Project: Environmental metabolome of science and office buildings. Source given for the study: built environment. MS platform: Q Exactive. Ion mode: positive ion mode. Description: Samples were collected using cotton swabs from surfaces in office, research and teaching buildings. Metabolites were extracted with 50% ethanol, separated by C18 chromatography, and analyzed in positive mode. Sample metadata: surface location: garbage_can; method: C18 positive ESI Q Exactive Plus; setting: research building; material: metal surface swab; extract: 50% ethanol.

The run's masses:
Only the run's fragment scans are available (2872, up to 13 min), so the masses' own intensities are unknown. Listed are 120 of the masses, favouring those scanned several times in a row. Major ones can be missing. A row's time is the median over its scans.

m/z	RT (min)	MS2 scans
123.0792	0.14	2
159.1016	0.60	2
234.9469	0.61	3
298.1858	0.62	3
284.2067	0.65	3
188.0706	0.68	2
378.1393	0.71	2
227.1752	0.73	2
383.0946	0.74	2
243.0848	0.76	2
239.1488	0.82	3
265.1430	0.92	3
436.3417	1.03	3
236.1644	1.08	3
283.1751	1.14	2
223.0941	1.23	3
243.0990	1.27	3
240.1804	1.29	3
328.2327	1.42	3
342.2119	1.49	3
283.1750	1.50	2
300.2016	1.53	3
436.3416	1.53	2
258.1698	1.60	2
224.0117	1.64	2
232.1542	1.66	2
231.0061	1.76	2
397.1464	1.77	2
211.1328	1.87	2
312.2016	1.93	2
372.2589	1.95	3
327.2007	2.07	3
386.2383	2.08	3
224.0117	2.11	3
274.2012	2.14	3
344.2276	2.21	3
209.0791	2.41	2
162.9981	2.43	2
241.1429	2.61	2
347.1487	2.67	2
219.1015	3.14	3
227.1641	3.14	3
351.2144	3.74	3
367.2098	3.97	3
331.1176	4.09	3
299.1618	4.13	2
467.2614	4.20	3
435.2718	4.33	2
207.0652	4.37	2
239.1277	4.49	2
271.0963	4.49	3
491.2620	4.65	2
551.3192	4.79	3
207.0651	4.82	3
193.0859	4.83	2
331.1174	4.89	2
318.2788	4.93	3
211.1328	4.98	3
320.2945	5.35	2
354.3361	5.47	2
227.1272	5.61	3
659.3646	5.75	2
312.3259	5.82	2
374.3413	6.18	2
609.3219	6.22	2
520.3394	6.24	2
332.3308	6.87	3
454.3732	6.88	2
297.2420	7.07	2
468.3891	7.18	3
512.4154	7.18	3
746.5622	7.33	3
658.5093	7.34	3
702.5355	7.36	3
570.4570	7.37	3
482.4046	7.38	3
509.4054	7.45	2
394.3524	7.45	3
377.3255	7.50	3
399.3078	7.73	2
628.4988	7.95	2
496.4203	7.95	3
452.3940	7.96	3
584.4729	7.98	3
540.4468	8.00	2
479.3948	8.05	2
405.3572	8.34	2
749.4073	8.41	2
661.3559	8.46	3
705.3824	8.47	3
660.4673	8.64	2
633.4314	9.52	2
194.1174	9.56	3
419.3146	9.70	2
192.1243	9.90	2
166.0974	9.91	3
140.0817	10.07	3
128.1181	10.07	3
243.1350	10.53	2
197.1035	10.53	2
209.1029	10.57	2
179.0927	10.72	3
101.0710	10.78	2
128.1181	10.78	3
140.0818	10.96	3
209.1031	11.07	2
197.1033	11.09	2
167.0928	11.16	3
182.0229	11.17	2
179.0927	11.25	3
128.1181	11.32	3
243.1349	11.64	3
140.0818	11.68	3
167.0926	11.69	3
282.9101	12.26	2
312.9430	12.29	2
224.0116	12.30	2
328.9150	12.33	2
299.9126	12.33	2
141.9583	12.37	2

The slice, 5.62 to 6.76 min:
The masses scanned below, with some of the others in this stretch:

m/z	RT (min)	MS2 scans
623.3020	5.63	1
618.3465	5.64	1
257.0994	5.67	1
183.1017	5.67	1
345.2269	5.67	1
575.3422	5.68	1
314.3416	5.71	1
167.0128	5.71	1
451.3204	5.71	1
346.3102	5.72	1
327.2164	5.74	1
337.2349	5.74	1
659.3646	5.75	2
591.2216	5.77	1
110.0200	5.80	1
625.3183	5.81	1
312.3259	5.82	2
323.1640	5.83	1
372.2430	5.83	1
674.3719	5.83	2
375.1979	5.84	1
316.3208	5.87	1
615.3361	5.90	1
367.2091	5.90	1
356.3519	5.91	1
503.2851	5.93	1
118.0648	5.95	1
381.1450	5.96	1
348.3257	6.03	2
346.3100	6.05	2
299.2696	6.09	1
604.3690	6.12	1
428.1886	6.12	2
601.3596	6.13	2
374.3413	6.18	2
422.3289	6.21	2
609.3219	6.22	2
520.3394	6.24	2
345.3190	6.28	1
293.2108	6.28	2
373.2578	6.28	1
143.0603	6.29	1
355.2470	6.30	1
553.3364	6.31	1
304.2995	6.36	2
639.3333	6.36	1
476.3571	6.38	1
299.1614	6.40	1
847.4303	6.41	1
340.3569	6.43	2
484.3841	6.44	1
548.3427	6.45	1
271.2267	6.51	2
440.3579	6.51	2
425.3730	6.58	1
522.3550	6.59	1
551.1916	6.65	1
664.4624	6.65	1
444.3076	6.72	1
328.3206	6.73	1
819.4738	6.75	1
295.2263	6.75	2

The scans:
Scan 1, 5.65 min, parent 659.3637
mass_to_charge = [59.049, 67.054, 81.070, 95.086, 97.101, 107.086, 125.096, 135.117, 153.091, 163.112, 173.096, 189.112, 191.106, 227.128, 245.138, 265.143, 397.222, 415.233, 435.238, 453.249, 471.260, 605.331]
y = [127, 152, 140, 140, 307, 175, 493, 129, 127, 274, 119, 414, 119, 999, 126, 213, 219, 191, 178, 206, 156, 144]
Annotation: Tentative composition C31H56NaO13+. This spectrum alone may not be enough to confirm it.
Assigned peaks:
59.049: C3H7O+
67.054: C5H7+
81.070: C6H9+
95.086: C7H11+
97.101: C7H13+
107.086: C8H11+
125.096: C8H13O+
135.117: C10H15+
153.091: C9H13O2+
163.112: C11H15O+
173.096: C12H13O+
189.112: C9H17O4+
191.106: C12H15O2+
227.128: C12H19O4+
245.138: C12H21O5+
265.143: C15H21O4+
397.222: C21H33O7+
415.233: C21H35O8+

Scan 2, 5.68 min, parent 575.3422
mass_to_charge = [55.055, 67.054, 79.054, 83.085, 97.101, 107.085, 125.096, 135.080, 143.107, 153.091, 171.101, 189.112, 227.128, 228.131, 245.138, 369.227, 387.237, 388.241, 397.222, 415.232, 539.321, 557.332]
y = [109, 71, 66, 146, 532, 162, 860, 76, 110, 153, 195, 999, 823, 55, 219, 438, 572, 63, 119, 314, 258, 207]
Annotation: Tentative composition C29H51O11+.
Assigned peaks:
55.055: C4H7+
67.054: C5H7+
79.054: C6H7+
83.085: C6H11+
97.101: C7H13+
107.085: C8H11+
125.096: C8H13O+
135.080: C9H11O+
143.107: C8H15O2+
153.091: C9H13O2+
171.101: C9H15O3+
189.112: C9H17O4+
227.128: C12H19O4+
245.138: C12H21O5+
369.227: C20H33O6+
387.237: C20H35O7+
397.222: C21H33O7+
415.232: C21H35O8+
539.321: C29H47O9+ loss of 2 H2O
557.332: C29H49O10+ loss of H2O

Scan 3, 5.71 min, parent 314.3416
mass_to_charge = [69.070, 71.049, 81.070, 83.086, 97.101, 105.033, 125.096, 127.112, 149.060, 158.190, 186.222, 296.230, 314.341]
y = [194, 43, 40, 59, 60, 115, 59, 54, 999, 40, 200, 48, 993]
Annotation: Tentative composition C20H44NO+. This scan alone may not settle the call.

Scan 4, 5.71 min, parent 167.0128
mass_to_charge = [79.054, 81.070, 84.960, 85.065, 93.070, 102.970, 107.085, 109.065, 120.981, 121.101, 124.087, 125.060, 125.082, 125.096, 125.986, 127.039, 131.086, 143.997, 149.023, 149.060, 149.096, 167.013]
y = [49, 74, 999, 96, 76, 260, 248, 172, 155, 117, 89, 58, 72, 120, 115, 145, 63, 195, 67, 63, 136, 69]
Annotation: Reads as calcium adduct ion (CaC5H7N2O2+).

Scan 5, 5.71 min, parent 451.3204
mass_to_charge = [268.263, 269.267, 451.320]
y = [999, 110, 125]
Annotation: Likely formula C22H46N2O5S ([M+H]+, ion C22H47N2O5S+).
Ranked candidates for C22H46N2O5S [M+H]+:
CCCCCCCCCCCCCC(=O)NCCC[N+](C)(C)CC(O)CS(=O)(=O)[O-] 0.49
other 0.51
Assigned peaks:
268.263: C17H34NO+
451.320: C22H47N2O5S+ (precursor)

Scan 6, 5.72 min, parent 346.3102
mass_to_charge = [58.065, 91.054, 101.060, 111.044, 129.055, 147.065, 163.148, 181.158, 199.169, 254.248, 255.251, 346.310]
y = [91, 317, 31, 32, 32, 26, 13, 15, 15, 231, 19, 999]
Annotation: [M]+ of C23H40NO; a weak lead is CC(=O)CCCCCCCCCCCC[N+](C)(C)Cc1ccccc1 or something close to it.
Assigned peaks:
58.065: C3H8N+
91.054: C7H7+
163.148: C12H19+
181.158: C12H21O+
254.248: C16H32NO+ loss of C7H8
346.310: C23H40NO+ (precursor)

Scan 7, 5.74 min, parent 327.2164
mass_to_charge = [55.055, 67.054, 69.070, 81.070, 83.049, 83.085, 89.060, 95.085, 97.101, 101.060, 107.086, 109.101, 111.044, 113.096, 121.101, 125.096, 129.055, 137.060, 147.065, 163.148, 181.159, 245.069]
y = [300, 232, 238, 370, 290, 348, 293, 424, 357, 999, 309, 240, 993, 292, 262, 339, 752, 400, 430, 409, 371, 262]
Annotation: Tentative composition C18H31O5+.
Assigned peaks:
55.055: C4H7+
67.054: C5H7+
69.070: C5H9+
81.070: C6H9+
83.049: C5H7O+
83.085: C6H11+
95.085: C7H11+
97.101: C7H13+
101.060: C5H9O2+
107.086: C8H11+
109.101: C8H13+
111.044: C6H7O2+
113.096: C7H13O+
121.101: C9H13+
125.096: C8H13O+
129.055: C6H9O3+
137.060: C8H9O2+
147.065: C6H11O4+
163.148: C12H19+
181.159: C12H21O+

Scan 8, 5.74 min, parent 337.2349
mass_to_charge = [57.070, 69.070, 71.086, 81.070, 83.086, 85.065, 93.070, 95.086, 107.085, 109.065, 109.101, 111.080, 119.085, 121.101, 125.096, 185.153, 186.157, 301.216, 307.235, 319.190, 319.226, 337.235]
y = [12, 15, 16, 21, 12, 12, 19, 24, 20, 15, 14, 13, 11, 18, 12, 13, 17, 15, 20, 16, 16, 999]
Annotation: Likely formula C18H34O4 ([M+Na]+, ion C18H34NaO4+). This scan alone may not settle the call.
Assigned peaks:
57.070: C4H9+
69.070: C5H9+
71.086: C5H11+
81.070: C6H9+
83.086: C6H11+
85.065: C5H9O+
93.070: C7H9+
95.086: C7H11+
107.085: C8H11+
109.065: C7H9O+
109.101: C8H13+
111.080: C7H11O+
119.085: C9H11+
121.101: C9H13+
125.096: C8H13O+
185.153: C11H21O2+
337.235: C18H34NaO4+ (precursor)

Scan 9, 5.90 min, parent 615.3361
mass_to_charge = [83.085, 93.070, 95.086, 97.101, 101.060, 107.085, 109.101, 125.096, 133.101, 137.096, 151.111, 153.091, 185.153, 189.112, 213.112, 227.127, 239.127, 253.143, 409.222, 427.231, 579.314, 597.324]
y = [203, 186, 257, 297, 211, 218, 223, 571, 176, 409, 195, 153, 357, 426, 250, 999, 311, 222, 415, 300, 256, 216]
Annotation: Likely formula C31H50O12 ([M+H]+, ion C31H51O12+). This scan alone may not settle the call.
Assigned peaks:
83.085: C6H11+
93.070: C7H9+
95.086: C7H11+
97.101: C7H13+
101.060: C5H9O2+
107.085: C8H11+
109.101: C8H13+
125.096: C8H13O+
133.101: C10H13+
137.096: C9H13O+
151.111: C10H15O+
153.091: C9H13O2+
185.153: C11H21O2+
189.112: C9H17O4+
213.112: C11H17O4+
227.127: C12H19O4+
239.127: C13H19O4+
253.143: C14H21O4+
409.222: C22H33O7+
427.231: C22H35O8+
579.314: C31H47O10+ loss of 2 H2O

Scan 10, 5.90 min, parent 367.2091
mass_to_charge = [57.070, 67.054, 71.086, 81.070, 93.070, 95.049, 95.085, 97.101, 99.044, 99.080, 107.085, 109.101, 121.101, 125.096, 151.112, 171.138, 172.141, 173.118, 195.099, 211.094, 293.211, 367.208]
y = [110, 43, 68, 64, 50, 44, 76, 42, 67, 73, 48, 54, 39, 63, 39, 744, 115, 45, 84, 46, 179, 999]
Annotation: Likely formula C18H32O6 ([M+Na]+, ion C18H32NaO6+).
Assigned peaks:
57.070: C4H9+
67.054: C5H7+
71.086: C5H11+
81.070: C6H9+
93.070: C7H9+
95.049: C6H7O+
95.085: C7H11+
97.101: C7H13+
99.044: C5H7O2+
99.080: C6H11O+
107.085: C8H11+
109.101: C8H13+
121.101: C9H13+
125.096: C8H13O+
151.112: C10H15O+
171.138: C10H19O2+
173.118: C9H17O3+
195.099: C9H16NaO3+
211.094: C9H16NaO4+
293.211: C18H29O3+
367.208: C18H32NaO6+ (precursor)

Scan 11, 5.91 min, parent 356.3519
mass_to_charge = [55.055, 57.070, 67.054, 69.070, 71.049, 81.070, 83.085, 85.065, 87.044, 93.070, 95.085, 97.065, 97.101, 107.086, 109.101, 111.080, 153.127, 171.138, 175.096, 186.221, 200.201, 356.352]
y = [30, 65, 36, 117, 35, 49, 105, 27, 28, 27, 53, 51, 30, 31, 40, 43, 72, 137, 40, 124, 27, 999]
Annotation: Tentative composition C22H46NO2+. This scan alone may not settle the call.
Ranked candidates for C22H46NO2 [M]+:
CCCCCCCCCC[N+](C)(C)CCCCCCCCCC(=O)O (in silico) 0.07
other 0.93
Assigned peaks:
55.055: C4H7+
57.070: C4H9+
67.054: C5H7+
69.070: C5H9+
71.049: C4H7O+
81.070: C6H9+
83.085: C6H11+
85.065: C5H9O+
87.044: C4H7O2+
93.070: C7H9+
95.085: C7H11+
97.065: C6H9O+
97.101: C7H13+
107.086: C8H11+
109.101: C8H13+
111.080: C7H11O+
153.127: C10H17O+
171.138: C10H19O2+
186.221: C12H28N+
200.201: C12H26NO+
356.352: C22H46NO2+ (precursor)

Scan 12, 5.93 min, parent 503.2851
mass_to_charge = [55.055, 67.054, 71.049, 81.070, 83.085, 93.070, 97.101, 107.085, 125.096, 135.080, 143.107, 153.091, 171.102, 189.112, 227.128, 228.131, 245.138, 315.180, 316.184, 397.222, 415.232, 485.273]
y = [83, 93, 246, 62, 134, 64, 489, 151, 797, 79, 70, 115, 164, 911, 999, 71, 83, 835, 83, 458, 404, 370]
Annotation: The ion is C25H43O10+.
Assigned peaks:
55.055: C4H7+
67.054: C5H7+
71.049: C4H7O+
81.070: C6H9+
83.085: C6H11+
93.070: C7H9+
97.101: C7H13+
107.085: C8H11+
125.096: C8H13O+
135.080: C9H11O+
143.107: C8H15O2+
153.091: C9H13O2+
171.102: C9H15O3+
189.112: C9H17O4+
227.128: C12H19O4+
245.138: C12H21O5+
315.180: C16H27O6+
397.222: C21H33O7+
415.232: C21H35O8+ loss of C4H8O2
485.273: C25H41O9+ loss of H2O

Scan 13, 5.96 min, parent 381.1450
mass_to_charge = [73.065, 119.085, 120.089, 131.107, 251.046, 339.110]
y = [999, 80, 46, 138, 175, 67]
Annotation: Small ions: 131.107 C7H15O2+, 119.085 C9H11+, 73.065 C4H9O+.

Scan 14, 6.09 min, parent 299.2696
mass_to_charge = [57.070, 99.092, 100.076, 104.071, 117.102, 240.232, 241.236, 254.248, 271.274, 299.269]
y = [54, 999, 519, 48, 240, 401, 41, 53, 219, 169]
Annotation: Likely formula C17H34N2O2 ([M+H]+, ion C17H35N2O2+).
Ranked candidates for C17H34N2O2 [M+H]+:
CCCCCCCCCCCC(=O)NCCCN(C)C=O (in silico) 0.08
CCCCCCCCCCCC(=O)NCCCCNC=O (in silico) 0.03
other 0.89
Assigned peaks:
57.070: C4H9+
99.092: C5H11N2+
100.076: C5H10NO+
104.071: C4H10NO2+
117.102: C5H13N2O+
240.232: C15H30NO+ loss of C2H5NO
254.248: C16H32NO+ loss of CH3NO
271.274: C16H35N2O+ loss of CO
299.269: C17H35N2O2+ (precursor)

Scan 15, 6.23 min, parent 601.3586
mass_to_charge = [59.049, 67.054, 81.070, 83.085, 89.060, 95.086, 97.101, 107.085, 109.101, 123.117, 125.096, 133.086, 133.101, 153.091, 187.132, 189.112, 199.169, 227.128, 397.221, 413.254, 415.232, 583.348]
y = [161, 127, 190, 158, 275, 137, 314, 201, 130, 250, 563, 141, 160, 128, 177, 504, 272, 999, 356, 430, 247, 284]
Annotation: The ion is C31H53O11+. This ion alone may not settle the call.
Assigned peaks:
59.049: C3H7O+
67.054: C5H7+
81.070: C6H9+
83.085: C6H11+
89.060: C4H9O2+
95.086: C7H11+
97.101: C7H13+
107.085: C8H11+
109.101: C8H13+
123.117: C9H15+
125.096: C8H13O+
133.086: C6H13O3+
133.101: C10H13+
153.091: C9H13O2+
187.132: C10H19O3+
189.112: C9H17O4+
199.169: C12H23O2+
227.128: C12H19O4+
397.221: C21H33O7+
413.254: C22H37O7+
415.232: C21H35O8+
583.348: C31H51O10+ loss of H2O

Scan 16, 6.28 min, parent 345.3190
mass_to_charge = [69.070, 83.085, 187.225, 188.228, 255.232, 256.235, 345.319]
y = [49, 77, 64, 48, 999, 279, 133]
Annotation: The ion is C20H42NO3+. The selected precursor is its M+1 isotope peak.

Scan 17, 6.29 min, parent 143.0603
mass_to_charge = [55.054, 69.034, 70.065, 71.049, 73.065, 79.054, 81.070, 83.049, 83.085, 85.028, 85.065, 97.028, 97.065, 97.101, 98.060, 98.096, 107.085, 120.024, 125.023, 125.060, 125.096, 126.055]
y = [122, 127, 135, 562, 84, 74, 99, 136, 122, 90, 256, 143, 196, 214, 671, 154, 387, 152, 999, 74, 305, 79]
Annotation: Small ions: 107.085 C8H11+, 83.085 C6H11+, 81.070 C6H9+, 79.054 C6H7+.

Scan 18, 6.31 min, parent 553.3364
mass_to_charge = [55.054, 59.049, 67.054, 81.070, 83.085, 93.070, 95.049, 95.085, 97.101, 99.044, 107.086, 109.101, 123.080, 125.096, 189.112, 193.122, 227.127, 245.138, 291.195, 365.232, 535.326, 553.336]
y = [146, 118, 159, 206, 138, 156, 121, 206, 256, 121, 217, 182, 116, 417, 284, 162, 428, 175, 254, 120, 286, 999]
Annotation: The ion is best explained as C30H49O9+.
Assigned peaks:
55.054: C4H7+
59.049: C3H7O+
67.054: C5H7+
81.070: C6H9+
83.085: C6H11+
93.070: C7H9+
95.049: C6H7O+
95.085: C7H11+
97.101: C7H13+
99.044: C5H7O2+
107.086: C8H11+
109.101: C8H13+
123.080: C8H11O+
125.096: C8H13O+
189.112: C9H17O4+
193.122: C12H17O2+
227.127: C12H19O4+
245.138: C12H21O5+
291.195: C18H27O3+
365.232: C21H33O5+
535.326: C30H47O8+ loss of H2O
553.336: C30H49O9+ (precursor)

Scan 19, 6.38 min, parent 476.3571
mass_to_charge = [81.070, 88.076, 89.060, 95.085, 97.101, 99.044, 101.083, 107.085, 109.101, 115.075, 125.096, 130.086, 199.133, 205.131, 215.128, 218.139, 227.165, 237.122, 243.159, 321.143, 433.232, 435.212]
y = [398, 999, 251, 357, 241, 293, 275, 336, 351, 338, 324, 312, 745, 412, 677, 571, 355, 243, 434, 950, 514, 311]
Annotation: Small ions: 130.086 C6H12NO2+, 125.096 C8H13O+, 115.075 C6H11O2+, 109.101 C8H13+, 107.085 C8H11+, 99.044 C5H7O2+, 97.101 C7H13+, 95.085 C7H11+, 89.060 C4H9O2+, 88.076 C4H10NO+, 81.070 C6H9+. Often a marker: 89.060 (polyethylene glycol unit); isomers are possible.

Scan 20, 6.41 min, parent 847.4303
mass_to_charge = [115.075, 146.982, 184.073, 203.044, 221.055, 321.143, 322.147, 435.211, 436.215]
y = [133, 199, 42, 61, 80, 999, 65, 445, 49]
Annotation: Tentative composition C36H74NaO16P2+.
Ranked candidates for C18H37O8P [2M+Na]+:
CCCCOCCOP(=O)(OCCOCCCC)OCCOC(=O)CCC (in silico) 0.14
CCCCOCCOP(=O)(OCCOCCCC)OCCOC(=O)C(C)C (in silico) 0.04
bis(2-butoxyethyl) 2-(4-oxobutoxy)ethyl phosphate, CCCCOCCOP(=O)(OCCOCCCC)OCCOCCCC=O 0.04
other 0.78
Assigned peaks:
115.075: C6H11O2+
146.982: C2H5NaO4P+
203.044: C6H13NaO4P+
221.055: C6H15NaO5P+
321.143: C12H27NaO6P+

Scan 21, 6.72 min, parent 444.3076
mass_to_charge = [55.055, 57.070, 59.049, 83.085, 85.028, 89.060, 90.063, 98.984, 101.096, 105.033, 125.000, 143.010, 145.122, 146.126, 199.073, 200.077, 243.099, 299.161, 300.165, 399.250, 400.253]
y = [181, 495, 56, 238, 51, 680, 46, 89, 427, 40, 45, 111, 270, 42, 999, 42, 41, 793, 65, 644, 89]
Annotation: Likely formula C20H43O7P ([M+NH4]+, ion C20H47NO7P+).
Assigned peaks:
55.055: C4H7+
57.070: C4H9+
59.049: C3H7O+
83.085: C6H11+
85.028: C4H5O2+
89.060: C4H9O2+
98.984: H4O4P+
101.096: C6H13O+
105.033: C7H5O+
125.000: C2H6O4P+
143.010: C2H8O5P+
145.122: C8H17O2+
199.073: C6H16O5P+
243.099: C8H20O6P+
299.161: C12H28O6P+
399.250: C18H40O7P+ loss of C2H7N

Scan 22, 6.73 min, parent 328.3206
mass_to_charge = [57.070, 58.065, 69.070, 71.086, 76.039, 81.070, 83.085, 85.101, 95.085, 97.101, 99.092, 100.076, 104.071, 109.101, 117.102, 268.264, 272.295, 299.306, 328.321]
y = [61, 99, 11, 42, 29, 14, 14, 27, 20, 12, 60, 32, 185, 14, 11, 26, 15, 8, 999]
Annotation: Likely formula C20H41NO2 ([M+H]+, ion C20H42NO2+).
Assigned peaks:
57.070: C4H9+
58.065: C3H8N+
69.070: C5H9+
71.086: C5H11+
76.039: C2H6NO2+
81.070: C6H9+
83.085: C6H11+
85.101: C6H13+
95.085: C7H11+
97.101: C7H13+
100.076: C5H10NO+
104.071: C4H10NO2+
109.101: C8H13+
268.264: C17H34NO+ loss of C3H8O
272.295: C17H38NO+ loss of C3H4O
328.321: C20H42NO2+ (precursor)

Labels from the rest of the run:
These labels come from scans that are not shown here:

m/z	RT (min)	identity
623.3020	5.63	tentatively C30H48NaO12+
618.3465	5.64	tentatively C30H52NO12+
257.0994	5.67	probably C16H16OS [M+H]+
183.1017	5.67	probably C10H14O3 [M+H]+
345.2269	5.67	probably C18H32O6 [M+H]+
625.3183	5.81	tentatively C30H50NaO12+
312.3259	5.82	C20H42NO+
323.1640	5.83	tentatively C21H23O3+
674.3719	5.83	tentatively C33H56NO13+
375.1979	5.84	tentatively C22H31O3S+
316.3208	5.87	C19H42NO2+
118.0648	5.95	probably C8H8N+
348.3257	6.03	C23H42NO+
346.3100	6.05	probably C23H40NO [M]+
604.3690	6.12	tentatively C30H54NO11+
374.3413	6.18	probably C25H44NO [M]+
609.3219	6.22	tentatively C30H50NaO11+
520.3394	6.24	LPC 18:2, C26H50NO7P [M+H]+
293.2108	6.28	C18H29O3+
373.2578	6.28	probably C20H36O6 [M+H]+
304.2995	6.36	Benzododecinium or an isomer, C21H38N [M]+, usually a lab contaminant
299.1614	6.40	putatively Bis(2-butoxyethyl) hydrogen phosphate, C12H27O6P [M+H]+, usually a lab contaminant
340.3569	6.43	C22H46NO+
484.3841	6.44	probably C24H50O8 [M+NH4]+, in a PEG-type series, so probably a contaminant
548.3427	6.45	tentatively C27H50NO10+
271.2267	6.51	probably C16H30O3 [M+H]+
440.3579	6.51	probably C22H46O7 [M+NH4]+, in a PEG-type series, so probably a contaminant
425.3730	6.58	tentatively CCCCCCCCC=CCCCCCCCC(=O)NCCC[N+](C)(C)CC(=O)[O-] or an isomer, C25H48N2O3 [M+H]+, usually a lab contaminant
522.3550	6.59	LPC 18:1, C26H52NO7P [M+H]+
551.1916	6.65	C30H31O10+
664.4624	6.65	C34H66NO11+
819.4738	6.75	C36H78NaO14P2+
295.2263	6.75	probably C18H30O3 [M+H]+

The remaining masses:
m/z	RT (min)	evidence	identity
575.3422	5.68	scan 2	tentatively C29H51O11+
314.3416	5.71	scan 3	tentatively C20H44NO+
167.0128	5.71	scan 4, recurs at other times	probably a calcium adduct ion (perhaps background, or a peak's tail)
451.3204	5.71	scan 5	probably C22H46N2O5S [M+H]+
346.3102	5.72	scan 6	tentatively CC(=O)CCCCCCCCCCCC[N+](C)(C)Cc1ccccc1 or an isomer, C23H40NO [M]+, usually a lab contaminant
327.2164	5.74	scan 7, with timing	probably [M+H-H2O]+ of the molecule that gives 345.2269 (C18H32O6)
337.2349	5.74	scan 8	probably C18H34O4 [M+Na]+
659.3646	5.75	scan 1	tentatively C31H56NaO13+
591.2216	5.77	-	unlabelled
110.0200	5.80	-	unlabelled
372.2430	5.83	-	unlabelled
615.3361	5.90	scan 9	probably C31H50O12 [M+H]+
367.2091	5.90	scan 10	probably C18H32O6 [M+Na]+
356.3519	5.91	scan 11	tentatively C22H46NO2+
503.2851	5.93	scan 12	C25H43O10+
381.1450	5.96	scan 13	unlabelled
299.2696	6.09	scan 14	probably C17H34N2O2 [M+H]+
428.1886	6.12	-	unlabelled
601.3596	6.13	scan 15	probably C31H53O11+
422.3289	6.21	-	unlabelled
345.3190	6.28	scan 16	perhaps an isotope peak of C20H42NO3+
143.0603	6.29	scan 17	unlabelled
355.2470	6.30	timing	probably [M+H-H2O]+ of the molecule that gives 373.2578 (C20H36O6)
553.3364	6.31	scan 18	C30H49O9+
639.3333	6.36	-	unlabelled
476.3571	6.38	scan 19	unlabelled
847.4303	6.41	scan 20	tentatively C36H74NaO16P2+
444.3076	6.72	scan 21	probably C20H43O7P [M+NH4]+
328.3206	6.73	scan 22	probably C20H41NO2 [M+H]+

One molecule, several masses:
- At 5.67 min, 2 masses probably come from one molecule, C18H32O6: 345.2269 [M+H]+ and 327.2164 [M+H-H2O]+.
- At 6.28 min, 2 masses probably come from one molecule, C20H36O6: 373.2578 [M+H]+ and 355.2470 [M+H-H2O]+.